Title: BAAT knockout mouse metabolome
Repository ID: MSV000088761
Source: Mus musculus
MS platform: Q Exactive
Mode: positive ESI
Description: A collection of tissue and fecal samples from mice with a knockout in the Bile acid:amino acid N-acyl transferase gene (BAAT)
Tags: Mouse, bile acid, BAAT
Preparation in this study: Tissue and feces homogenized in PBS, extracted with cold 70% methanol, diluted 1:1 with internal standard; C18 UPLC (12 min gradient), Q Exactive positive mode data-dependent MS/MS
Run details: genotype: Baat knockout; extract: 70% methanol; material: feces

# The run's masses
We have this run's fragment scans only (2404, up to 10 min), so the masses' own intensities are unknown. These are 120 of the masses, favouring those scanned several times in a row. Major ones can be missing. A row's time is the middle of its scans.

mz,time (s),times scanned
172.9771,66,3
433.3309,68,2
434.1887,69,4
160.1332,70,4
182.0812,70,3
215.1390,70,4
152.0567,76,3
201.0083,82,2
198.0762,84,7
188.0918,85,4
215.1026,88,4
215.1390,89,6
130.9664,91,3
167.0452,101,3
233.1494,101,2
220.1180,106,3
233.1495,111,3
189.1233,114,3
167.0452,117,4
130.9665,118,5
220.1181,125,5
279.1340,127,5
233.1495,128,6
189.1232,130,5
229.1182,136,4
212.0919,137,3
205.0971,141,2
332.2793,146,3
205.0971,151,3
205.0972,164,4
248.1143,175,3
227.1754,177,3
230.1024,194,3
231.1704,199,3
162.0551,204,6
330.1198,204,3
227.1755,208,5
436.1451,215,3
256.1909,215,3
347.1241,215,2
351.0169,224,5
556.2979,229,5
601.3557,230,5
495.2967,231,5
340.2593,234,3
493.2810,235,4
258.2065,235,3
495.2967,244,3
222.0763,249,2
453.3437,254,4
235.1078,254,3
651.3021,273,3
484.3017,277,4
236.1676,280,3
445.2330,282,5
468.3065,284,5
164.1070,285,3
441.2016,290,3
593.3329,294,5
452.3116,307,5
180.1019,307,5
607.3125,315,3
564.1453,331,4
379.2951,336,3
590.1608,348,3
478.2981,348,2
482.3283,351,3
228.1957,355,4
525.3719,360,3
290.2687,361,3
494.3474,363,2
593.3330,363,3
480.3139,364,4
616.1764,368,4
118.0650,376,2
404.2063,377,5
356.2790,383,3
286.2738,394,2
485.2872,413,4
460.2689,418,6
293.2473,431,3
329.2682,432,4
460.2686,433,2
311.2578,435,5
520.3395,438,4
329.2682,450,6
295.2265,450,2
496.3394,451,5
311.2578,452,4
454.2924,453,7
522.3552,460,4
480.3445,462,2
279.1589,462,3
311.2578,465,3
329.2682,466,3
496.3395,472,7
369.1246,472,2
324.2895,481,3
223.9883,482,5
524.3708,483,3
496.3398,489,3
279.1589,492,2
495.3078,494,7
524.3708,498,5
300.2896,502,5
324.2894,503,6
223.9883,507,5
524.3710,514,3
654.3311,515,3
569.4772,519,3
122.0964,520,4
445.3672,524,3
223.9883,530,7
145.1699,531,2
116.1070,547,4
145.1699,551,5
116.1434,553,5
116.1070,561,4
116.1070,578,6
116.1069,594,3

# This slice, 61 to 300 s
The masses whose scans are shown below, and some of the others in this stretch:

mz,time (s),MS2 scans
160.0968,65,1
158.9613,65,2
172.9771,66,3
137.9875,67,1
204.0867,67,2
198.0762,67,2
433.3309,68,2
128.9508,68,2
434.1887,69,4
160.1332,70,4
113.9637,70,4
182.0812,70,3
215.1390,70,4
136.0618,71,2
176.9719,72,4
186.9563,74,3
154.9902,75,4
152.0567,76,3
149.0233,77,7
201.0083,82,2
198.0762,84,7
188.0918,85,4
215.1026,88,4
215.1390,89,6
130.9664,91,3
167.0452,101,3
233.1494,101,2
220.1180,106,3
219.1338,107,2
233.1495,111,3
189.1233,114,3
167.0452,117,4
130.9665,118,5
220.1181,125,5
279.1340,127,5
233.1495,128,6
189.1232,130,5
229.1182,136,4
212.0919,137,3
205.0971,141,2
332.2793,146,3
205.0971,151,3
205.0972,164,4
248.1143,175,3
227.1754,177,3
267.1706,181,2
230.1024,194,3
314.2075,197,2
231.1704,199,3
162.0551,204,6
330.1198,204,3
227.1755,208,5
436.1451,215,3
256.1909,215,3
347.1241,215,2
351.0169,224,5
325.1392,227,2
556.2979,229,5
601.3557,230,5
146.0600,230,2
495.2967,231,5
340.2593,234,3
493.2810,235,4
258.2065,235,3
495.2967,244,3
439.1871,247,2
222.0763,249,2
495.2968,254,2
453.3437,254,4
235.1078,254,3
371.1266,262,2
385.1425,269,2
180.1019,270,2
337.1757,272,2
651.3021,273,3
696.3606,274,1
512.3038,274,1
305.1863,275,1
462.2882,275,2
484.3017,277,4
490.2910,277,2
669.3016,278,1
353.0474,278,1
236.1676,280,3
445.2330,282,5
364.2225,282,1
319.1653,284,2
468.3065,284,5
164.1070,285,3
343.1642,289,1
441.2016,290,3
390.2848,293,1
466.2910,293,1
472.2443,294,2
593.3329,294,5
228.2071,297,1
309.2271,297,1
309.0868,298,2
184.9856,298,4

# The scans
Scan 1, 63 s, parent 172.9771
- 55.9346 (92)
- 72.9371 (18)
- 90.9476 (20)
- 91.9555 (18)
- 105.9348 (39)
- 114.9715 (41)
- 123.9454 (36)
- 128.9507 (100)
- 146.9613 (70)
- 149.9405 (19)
Likely inorganic or metal-containing ion.

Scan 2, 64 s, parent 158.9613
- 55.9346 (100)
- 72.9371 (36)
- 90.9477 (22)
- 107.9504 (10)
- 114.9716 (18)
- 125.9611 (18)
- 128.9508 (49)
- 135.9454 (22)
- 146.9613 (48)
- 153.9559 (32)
Likely salt cluster ion.

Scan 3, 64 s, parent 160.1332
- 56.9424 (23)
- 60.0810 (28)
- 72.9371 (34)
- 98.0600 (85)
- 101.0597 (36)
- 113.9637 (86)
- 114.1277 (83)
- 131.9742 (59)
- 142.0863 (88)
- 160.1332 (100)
Composition C8H18NO2+; not identified further.

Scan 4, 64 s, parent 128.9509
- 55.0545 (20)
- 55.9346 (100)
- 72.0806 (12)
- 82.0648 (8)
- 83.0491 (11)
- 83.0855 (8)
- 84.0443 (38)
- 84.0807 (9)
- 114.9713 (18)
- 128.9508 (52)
Likely inorganic or metal-containing ion. A better scan would help confirm this.

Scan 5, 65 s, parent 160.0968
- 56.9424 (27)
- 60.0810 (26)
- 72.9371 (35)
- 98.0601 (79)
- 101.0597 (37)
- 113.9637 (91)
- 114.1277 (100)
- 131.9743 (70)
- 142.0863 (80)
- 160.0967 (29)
Likely formula C7H13NO3 ([M+H]+, ion C7H14NO3+).

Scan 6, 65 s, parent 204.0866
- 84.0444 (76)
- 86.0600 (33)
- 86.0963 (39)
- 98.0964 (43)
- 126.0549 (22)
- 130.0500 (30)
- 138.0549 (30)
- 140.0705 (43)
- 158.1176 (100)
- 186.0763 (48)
Composition C8H14NO5+; not identified further.
Peak assignments:
m/z 84.0444 C4H6NO+
m/z 86.0600 C4H8NO+
m/z 86.0963 C5H12N+
m/z 98.0964 C6H12N+
m/z 126.0549 C6H8NO2+ (loss of C2H6O3)
m/z 130.0500 C5H8NO3+ (loss of C3H6O2)
m/z 138.0549 C7H8NO2+
m/z 140.0705 C7H10NO2+ (loss of CH2O2 + H2O)
m/z 186.0763 C8H12NO4+ (loss of H2O)

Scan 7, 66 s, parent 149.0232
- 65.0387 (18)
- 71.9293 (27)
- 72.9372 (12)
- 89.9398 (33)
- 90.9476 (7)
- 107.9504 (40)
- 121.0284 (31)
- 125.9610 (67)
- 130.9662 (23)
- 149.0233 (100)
Likely inorganic or metal-containing ion.

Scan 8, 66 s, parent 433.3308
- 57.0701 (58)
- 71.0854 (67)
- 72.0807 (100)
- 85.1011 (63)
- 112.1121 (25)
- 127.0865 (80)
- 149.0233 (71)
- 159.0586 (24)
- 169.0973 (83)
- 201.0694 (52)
Fragments with one fitting formula: 169.0973 C8H13N2O2+, 127.0865 C6H11N2O+, 112.1121 C7H14N+, 85.1011 C6H13+, 72.0807 C4H10N+, 71.0854 C5H11+, 57.0701 C4H9+.

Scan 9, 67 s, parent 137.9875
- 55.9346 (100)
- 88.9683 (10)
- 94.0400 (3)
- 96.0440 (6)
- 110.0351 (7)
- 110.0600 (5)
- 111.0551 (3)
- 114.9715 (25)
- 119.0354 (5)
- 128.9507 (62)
Likely inorganic or metal-containing ion.

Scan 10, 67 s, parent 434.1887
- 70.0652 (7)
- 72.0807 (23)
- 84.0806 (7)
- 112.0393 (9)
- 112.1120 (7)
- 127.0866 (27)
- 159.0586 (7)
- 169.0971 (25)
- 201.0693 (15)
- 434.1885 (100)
Likely formula C17H31N5O4S2 ([M+H]+, ion C17H32N5O4S2+). Class: Carboxylic acids and derivatives.
Peak assignments:
m/z 70.0652 C4H8N+
m/z 72.0807 C4H10N+
m/z 84.0806 C5H10N+
m/z 112.0393 C5H6NO2+
m/z 112.1120 C7H14N+
m/z 127.0866 C6H11N2O+
m/z 159.0586 C6H11N2OS+
m/z 169.0971 C8H13N2O2+
m/z 434.1885 precursor

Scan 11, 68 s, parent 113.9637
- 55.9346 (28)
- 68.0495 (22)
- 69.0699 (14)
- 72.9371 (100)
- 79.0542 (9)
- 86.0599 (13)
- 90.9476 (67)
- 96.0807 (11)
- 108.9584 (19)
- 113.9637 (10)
Probably not a sample metabolite as such: iron adduct ion, FeC2H4NO+.

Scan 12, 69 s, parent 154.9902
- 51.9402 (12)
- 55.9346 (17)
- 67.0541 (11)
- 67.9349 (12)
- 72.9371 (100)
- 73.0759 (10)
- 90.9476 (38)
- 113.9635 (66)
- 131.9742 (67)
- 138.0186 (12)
Likely inorganic or metal-containing ion.

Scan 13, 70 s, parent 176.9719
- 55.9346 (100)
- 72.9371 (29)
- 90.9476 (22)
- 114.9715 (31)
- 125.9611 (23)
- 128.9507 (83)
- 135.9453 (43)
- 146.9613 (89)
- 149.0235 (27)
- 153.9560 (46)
Likely inorganic or metal-containing ion.

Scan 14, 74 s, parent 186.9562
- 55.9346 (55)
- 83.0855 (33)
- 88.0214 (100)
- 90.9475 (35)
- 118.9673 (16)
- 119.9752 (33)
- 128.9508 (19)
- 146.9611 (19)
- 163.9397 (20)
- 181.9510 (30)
Likely inorganic or metal-containing ion.

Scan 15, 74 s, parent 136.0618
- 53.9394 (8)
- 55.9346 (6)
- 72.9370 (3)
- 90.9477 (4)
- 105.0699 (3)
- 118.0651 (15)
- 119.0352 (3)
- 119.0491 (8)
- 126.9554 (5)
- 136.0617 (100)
Ion formula probably C5H6N5+.

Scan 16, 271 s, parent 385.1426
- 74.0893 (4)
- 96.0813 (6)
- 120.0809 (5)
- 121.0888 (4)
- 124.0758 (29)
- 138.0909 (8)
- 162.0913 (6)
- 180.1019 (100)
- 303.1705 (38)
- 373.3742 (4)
Formula candidates: C17H25N2O6S+ 0.66. The first would be C17H24N2O6S as [M+H]+. If C17H25N2O6S+: assigned product ions: 303.1705 C17H23N2O3+, 180.1019 C10H14NO2+, 162.0913 C10H12NO+, 138.0909 C8H12NO+, 124.0758 C7H10NO+, 120.0809 C8H10N+, 96.0813 C6H10N+.

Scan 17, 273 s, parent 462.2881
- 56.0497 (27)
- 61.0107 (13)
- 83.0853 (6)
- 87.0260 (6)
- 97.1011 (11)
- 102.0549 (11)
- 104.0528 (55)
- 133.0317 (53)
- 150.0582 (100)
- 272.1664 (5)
Ion formula probably C23H44NO6S+.
Peak assignments:
m/z 56.0497 C3H6N+
m/z 61.0107 C2H5S+
m/z 83.0853 C6H11+
m/z 87.0260 C4H7S+
m/z 97.1011 C7H13+
m/z 102.0549 C4H8NO2+
m/z 104.0528 C4H10NS+
m/z 133.0317 C5H9O2S+
m/z 150.0582 C5H12NO2S+

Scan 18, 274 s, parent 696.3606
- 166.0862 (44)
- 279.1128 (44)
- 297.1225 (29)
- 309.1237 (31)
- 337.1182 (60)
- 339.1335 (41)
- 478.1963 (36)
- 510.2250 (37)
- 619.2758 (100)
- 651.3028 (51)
Neutral losses: C2H7N to 651.3028. Fragments with one fitting formula: 166.0862 C9H12NO2+.

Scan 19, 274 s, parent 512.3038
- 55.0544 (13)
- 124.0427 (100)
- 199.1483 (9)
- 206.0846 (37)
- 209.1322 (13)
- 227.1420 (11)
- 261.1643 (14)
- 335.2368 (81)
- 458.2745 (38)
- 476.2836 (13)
Ion formula probably C27H46NO6S+. Class: Steroids and steroid derivatives.
Peak assignments:
m/z 55.0544 C4H7+
m/z 124.0427 C3H10NO2S+
m/z 199.1483 C15H19+
m/z 206.0846 C8H16NO3S+
m/z 209.1322 C16H17+
m/z 227.1420 C16H19O+
m/z 261.1643 C20H21+
m/z 335.2368 C24H31O+
m/z 476.2836 C27H42NO4S+ (loss of 2 H2O)
Possible structures for C27H45NO6S [M+H]+ (probability):
0.21 CC(CCC(=O)NCCS(C)(=O)=O)C1CCC2C3C(=O)CC4CC(O)CCC4(C)C3CC(O)C12C (in silico)
0.79 something else

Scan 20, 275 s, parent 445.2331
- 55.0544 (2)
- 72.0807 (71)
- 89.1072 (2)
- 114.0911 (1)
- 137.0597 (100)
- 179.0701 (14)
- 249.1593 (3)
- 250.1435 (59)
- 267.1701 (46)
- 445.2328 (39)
[M+H]+ of C24H32N2O6; best candidate, uncertain: JBIR-94, COc1cc(CCC(=O)NCCCCNC(=O)CCc2ccc(O)c(OC)c2)ccc1O. Class: Phenols.
Peak assignments:
m/z 72.0807 C4H10N+
m/z 137.0597 C8H9O2+
m/z 179.0701 C10H11O3+
m/z 250.1435 C14H20NO3+
m/z 267.1701 C14H23N2O3+
m/z 445.2328 precursor
Possible structures for C24H32N2O6 [M+H]+ (probability):
0.69 JBIR-94, COc1cc(CCC(=O)NCCCCNC(=O)CCc2ccc(O)c(OC)c2)ccc1O
0.31 something else

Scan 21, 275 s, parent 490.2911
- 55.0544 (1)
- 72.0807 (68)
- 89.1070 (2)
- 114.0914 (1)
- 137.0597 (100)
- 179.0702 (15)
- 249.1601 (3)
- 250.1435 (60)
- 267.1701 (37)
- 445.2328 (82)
Ion formula probably C26H40N3O6+.
Peak assignments:
m/z 72.0807 C4H10N+
m/z 137.0597 C8H9O2+
m/z 179.0702 C10H11O3+
m/z 250.1435 C14H20NO3+
m/z 267.1701 C14H23N2O3+
m/z 445.2328 C24H33N2O6+ (loss of C2H7N)

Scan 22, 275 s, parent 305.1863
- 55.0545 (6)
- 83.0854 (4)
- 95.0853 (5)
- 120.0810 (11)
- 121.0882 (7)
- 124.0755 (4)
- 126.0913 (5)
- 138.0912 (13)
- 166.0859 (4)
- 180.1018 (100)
Ion formula probably C17H25N2O3+.
Peak assignments:
m/z 55.0545 C4H7+
m/z 83.0854 C6H11+
m/z 95.0853 C7H11+
m/z 120.0810 C8H10N+
m/z 124.0755 C7H10NO+
m/z 126.0913 C7H12NO+
m/z 138.0912 C8H12NO+
m/z 180.1018 C10H14NO2+

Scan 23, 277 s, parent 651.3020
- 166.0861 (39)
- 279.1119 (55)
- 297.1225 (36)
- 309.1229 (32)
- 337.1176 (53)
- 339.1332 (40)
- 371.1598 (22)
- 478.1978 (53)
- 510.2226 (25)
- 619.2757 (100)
Likely formula C34H42N4O9 ([M+H]+, ion C34H43N4O9+). Class: Tetrapyrroles and derivatives.
Peak assignments:
m/z 166.0861 C9H12NO2+
m/z 279.1119 C17H15N2O2+
m/z 297.1225 C17H17N2O3+
m/z 309.1229 C18H17N2O3+
m/z 337.1176 C19H17N2O4+
m/z 339.1332 C19H19N2O4+
m/z 371.1598 C20H23N2O5+
m/z 478.1978 C26H28N3O6+
m/z 510.2226 C27H32N3O7+
m/z 619.2757 C33H39N4O8+ (loss of CH4O)
Possible structures for C34H42N4O9 [M+H]+ (probability):
0.06 COC(=O)C1C(=O)c2c([nH]c(CC3NC(=O)C(C)=C3CCO)c2C)C1c1[nH]c(CC2NC(=O)C(CCO)=C2C)c(C)c1CCC(=O)O (in silico)
0.04 COC(=O)C1C(=O)c2c([nH]c(Cc3[nH]c(C=O)c(C)c3CCO)c2C)C1c1[nH]c(CC2NC(=O)C(CO)C2C)c(C)c1CCC(=O)O (in silico)
0.90 something else

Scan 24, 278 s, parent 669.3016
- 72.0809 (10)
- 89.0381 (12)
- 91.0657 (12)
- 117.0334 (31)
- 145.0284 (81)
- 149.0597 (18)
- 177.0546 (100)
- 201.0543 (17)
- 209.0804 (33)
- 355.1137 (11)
Ion formula probably C35H45N2O11+.
Peak assignments:
m/z 72.0809 C4H10N+
m/z 89.0381 C7H5+
m/z 117.0334 C8H5O+
m/z 145.0284 C9H5O2+
m/z 149.0597 C9H9O2+
m/z 177.0546 C10H9O3+
m/z 201.0543 C12H9O3+
m/z 209.0804 C11H13O4+
m/z 355.1137 C15H19N2O8+

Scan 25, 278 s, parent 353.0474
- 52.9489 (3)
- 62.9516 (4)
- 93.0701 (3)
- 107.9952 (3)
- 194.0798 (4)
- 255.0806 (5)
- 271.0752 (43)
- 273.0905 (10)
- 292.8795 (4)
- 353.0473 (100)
Ion formula probably C19H13O5S+.
Peak assignments:
m/z 255.0806 C19H11O+ (loss of H2O4S)
m/z 271.0752 C19H11O2+ (loss of H2O3S)
m/z 273.0905 C19H13O2+ (loss of SO3)
m/z 353.0473 precursor
Possible structures for C19H12O5S [M+H]+ (probability):
0.13 2-(3-oxoxanthen-9-yl)benzenesulfonic acid, O=c1ccc2c(-c3ccccc3S(=O)(=O)O)c3ccccc3oc-2c1
0.11 O=S1(=O)OC2(c3ccccc3Oc3cc(O)ccc32)c2ccccc21 (in silico)
0.76 something else

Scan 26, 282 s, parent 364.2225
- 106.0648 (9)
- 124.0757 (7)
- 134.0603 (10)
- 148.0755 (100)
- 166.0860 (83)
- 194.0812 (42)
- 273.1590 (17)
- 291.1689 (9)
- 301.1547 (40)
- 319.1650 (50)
Likely formula C19H29N3O4 ([M+H]+, ion C19H30N3O4+). Class: Polypeptides. A better scan would help confirm this.
Peak assignments:
m/z 106.0648 C7H8N+
m/z 124.0757 C7H10NO+
m/z 134.0603 C8H8NO+
m/z 148.0755 C9H10NO+
m/z 166.0860 C9H12NO2+
m/z 194.0812 C10H12NO3+
m/z 273.1590 C16H21N2O2+ (loss of C3H9NO2)
m/z 301.1547 C17H21N2O3+
m/z 319.1650 C17H23N2O4+ (loss of C2H7N)
Possible structures for C19H29N3O4 [M+H]+ (probability):
0.13 COC(=O)C(CC(C)C)NC(=O)C(Cc1ccccc1)NC(=O)C(C)N (in silico)
0.87 something else

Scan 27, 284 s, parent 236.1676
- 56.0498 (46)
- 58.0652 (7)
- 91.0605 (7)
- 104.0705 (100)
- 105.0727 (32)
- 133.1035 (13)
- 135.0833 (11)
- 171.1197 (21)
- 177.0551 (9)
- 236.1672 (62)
Formula candidates: C11H26NO2S+ 0.81. The first would be C11H25NO2S as [M+H]+. If C11H26NO2S+: assigned product ions: 171.1197 C10H19S+, 135.0833 C6H15OS+, 133.1035 C7H17S+, 104.0705 C4H10NO2+, 58.0652 C3H8N+, 56.0498 C3H6N+.

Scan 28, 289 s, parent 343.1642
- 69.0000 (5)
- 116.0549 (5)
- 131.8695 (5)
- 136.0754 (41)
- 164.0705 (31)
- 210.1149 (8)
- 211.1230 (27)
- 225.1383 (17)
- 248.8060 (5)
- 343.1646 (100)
Ion formula probably C19H23N2O4+. May be an in-source fragment.
Peak assignments:
m/z 136.0754 C8H10NO+
m/z 164.0705 C9H10NO2+
m/z 210.1149 C14H14N2+•
m/z 211.1230 C14H15N2+
m/z 225.1383 C15H17N2+
m/z 343.1646 precursor

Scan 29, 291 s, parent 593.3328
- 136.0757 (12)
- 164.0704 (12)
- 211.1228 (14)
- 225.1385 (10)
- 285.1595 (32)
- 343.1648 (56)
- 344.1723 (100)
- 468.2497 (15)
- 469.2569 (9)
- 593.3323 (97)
Likely formula C33H44N4O6 ([M+H]+, ion C33H45N4O6+). Class: Tetrapyrroles and derivatives.
Peak assignments:
m/z 136.0757 C8H10NO+
m/z 164.0704 C9H10NO2+
m/z 211.1228 C14H15N2+
m/z 225.1385 C15H17N2+
m/z 285.1595 C17H21N2O2+
m/z 343.1648 C19H23N2O4+
m/z 344.1723 C19H24N2O4+•
m/z 468.2497 C26H34N3O5+
m/z 593.3323 precursor
Possible structures for C33H44N4O6 [M+H]+ (probability):
0.17 CCC1=C(C)C(CC2=NC(=Cc3[nH]c(CC4NC(=O)C(C)C4CC)c(C)c3CCC(=O)O)C(CCC(=O)O)=C2C)NC1=O (in silico)
0.83 something else

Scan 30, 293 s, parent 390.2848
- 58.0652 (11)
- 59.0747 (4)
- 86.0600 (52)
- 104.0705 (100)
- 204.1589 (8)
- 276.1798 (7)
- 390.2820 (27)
Ion formula probably C20H40NO6+. A better scan would help confirm this.
Peak assignments:
m/z 58.0652 C3H8N+
m/z 86.0600 C4H8NO+
m/z 104.0705 C4H10NO2+
m/z 204.1589 C10H22NO3+
m/z 276.1798 C13H26NO5+
m/z 390.2820 precursor

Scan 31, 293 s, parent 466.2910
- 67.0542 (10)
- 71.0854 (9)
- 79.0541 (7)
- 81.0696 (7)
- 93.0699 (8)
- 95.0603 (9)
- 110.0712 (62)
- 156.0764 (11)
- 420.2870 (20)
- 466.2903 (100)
Ion formula probably C24H40N3O6+.
Peak assignments:
m/z 67.0542 C5H7+
m/z 71.0854 C5H11+
m/z 79.0541 C6H7+
m/z 81.0696 C6H9+
m/z 93.0699 C7H9+
m/z 95.0603 C5H7N2+
m/z 110.0712 C5H8N3+
m/z 156.0764 C6H10N3O2+
m/z 466.2903 precursor

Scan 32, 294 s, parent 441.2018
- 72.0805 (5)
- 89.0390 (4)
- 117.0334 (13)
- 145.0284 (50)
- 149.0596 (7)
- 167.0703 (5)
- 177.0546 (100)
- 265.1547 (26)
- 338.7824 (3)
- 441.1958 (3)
Likely Diferuloyl putrescine, COc1cc(C=CC(=O)NCCCCNC(=O)C=Cc2ccc(O)c(OC)c2)ccc1O (C24H28N2O6, [M+H]+).
Peak assignments:
m/z 72.0805 C4H10N+
m/z 89.0390 C7H5+
m/z 117.0334 C8H5O+
m/z 145.0284 C9H5O2+
m/z 149.0596 C9H9O2+
m/z 167.0703 C9H11O3+
m/z 177.0546 C10H9O3+ feruloyl acylium
m/z 265.1547 C14H21N2O3+
Possible structures for C24H28N2O6 [M+H]+ (probability):
0.86 Diferuloyl putrescine, COc1cc(C=CC(=O)NCCCCNC(=O)C=Cc2ccc(O)c(OC)c2)ccc1O
0.14 something else

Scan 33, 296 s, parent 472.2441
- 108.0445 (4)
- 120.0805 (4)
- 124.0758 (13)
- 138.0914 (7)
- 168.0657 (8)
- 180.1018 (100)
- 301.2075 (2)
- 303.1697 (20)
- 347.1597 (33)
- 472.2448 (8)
Ion formula probably C25H34N3O6+. Another ion of the same compound would help confirm this.
Peak assignments:
m/z 108.0445 C6H6NO+
m/z 120.0805 C8H10N+
m/z 124.0758 C7H10NO+
m/z 138.0914 C8H12NO+
m/z 168.0657 C8H10NO3+
m/z 180.1018 C10H14NO2+
m/z 303.1697 C17H23N2O3+
m/z 347.1597 C18H23N2O5+
m/z 472.2448 precursor

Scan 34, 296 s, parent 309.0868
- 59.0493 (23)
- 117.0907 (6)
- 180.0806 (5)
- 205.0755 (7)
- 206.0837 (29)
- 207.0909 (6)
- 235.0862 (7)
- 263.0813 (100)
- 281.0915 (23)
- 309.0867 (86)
Likely Flazin, O=C(O)c1cc2c([nH]c3ccccc32)c(-c2ccc(CO)o2)n1 (C17H12N2O4, [M+H]+). Class: Harmala alkaloids.
Peak assignments:
m/z 180.0806 C13H10N+
m/z 205.0755 C14H9N2+
m/z 206.0837 C14H10N2+•
m/z 207.0909 C14H11N2+
m/z 235.0862 C15H11N2O+ (loss of C2H2O3)
m/z 263.0813 C16H11N2O2+ (loss of CH2O2)
m/z 281.0915 C16H13N2O3+ (loss of CO)
m/z 309.0867 precursor
Possible structures for C17H12N2O4 [M+H]+ (probability):
0.70 Flazin, O=C(O)c1cc2c([nH]c3ccccc32)c(-c2ccc(CO)o2)n1
0.30 something else

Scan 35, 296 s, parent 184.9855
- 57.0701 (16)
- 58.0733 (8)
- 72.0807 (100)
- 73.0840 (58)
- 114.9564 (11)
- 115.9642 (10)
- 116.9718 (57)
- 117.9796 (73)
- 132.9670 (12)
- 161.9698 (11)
Likely inorganic or metal-containing ion.

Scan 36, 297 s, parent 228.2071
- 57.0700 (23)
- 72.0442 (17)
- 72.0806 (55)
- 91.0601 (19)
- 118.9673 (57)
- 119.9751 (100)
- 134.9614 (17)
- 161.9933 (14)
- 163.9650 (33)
Fragments with one fitting formula: 72.0806 C4H10N+, 72.0442 C3H6NO+, 57.0700 C4H9+.

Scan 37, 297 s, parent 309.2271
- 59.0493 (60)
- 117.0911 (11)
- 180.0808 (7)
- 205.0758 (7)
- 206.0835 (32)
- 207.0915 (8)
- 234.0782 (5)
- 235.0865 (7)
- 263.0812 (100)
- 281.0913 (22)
Ion formula probably C15H33O6+. Much of the strong signal is not assigned to this ion.

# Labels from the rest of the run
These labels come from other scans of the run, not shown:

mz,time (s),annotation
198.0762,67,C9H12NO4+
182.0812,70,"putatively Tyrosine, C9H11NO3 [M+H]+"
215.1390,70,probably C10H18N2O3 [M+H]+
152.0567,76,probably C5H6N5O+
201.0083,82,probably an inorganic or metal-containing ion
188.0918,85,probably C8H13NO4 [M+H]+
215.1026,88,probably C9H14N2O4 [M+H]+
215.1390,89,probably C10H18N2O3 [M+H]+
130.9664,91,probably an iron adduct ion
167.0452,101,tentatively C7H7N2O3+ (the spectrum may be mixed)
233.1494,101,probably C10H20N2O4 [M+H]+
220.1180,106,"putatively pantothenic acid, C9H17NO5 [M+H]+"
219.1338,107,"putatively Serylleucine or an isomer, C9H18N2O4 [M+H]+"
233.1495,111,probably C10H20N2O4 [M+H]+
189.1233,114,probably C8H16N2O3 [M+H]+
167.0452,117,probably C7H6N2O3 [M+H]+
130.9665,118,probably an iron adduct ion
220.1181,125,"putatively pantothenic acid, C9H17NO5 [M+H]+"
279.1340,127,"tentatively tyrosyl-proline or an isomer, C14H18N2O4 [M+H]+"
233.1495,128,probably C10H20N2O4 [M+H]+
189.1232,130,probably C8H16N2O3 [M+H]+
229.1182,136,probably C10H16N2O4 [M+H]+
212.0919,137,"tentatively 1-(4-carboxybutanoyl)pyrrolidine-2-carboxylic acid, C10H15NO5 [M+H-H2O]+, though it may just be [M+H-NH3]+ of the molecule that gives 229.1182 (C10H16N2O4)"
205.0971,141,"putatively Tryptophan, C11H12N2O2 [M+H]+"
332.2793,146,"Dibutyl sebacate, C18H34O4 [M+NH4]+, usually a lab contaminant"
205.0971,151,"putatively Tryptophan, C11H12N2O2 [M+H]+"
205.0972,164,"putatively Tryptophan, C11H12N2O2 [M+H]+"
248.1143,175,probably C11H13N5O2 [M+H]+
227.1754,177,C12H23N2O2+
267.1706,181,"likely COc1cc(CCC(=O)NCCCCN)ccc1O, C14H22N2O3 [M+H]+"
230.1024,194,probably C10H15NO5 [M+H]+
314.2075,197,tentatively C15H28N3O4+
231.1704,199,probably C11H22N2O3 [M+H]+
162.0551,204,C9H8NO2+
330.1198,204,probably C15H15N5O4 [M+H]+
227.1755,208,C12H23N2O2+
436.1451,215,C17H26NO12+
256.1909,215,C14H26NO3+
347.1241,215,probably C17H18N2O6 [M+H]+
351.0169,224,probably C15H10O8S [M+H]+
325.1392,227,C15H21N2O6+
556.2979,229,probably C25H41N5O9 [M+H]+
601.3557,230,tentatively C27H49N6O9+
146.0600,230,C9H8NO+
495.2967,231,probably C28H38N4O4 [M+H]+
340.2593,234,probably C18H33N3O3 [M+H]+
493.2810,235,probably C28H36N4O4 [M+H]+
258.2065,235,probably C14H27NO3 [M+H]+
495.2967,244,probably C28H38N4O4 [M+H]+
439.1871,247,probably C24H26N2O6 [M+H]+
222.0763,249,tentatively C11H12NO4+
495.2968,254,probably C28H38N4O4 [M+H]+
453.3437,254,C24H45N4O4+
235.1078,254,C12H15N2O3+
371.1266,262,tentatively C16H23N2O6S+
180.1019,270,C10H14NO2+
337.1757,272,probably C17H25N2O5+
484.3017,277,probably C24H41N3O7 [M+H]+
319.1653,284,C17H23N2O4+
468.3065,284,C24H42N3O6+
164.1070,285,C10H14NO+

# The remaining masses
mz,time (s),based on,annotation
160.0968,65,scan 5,probably C7H13NO3 [M+H]+
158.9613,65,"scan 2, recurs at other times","probably a salt cluster ion (perhaps background, or a peak's tail)"
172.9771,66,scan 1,probably an inorganic or metal-containing ion
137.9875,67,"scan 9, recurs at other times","probably an inorganic or metal-containing ion (perhaps background, or a peak's tail)"
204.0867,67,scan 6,C8H14NO5+
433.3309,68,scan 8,no label
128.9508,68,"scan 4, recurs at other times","probably an inorganic or metal-containing ion (perhaps background, or a peak's tail)"
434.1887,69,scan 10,probably C17H31N5O4S2 [M+H]+
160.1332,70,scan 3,probably C8H18NO2+
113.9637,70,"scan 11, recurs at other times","probably an iron adduct ion (perhaps background, or a peak's tail)"
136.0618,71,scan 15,tentatively C5H6N5+
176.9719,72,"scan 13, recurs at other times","probably an inorganic or metal-containing ion (perhaps background, or a peak's tail)"
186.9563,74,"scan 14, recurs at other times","probably an inorganic or metal-containing ion (perhaps background, or a peak's tail)"
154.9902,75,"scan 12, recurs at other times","probably an inorganic or metal-containing ion (perhaps background, or a peak's tail)"
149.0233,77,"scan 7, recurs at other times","probably an inorganic or metal-containing ion (perhaps background, or a peak's tail)"
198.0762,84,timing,probably [M+H-NH3]+ of the molecule that gives 215.1026 (C9H14N2O4)
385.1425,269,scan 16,no label
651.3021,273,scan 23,probably C34H42N4O9 [M+H]+
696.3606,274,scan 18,no label
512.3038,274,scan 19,tentatively C27H46NO6S+
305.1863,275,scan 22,tentatively C17H25N2O3+
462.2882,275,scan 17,tentatively C23H44NO6S+
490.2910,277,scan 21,tentatively C26H40N3O6+
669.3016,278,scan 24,tentatively C35H45N2O11+
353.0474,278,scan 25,tentatively C19H13O5S+
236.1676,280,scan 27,no label
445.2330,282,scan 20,"tentatively JBIR-94, C24H32N2O6 [M+H]+"
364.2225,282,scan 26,probably C19H29N3O4 [M+H]+
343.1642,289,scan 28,tentatively C19H23N2O4+
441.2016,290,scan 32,"likely Diferuloyl putrescine, C24H28N2O6 [M+H]+"
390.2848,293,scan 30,tentatively C20H40NO6+
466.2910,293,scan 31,tentatively C24H40N3O6+
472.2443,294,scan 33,tentatively C25H34N3O6+
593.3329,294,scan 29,probably C33H44N4O6 [M+H]+
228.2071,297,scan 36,no label
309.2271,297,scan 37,tentatively C15H33O6+ (the spectrum may be mixed)
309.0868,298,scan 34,"likely Flazin, C17H12N2O4 [M+H]+"
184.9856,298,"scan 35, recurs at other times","probably an inorganic or metal-containing ion (perhaps background, or a peak's tail)"

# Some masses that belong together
- At 88 s, 2 masses probably come from one molecule, C9H14N2O4: 215.1026 [M+H]+ and 198.0762 [M+H-NH3]+.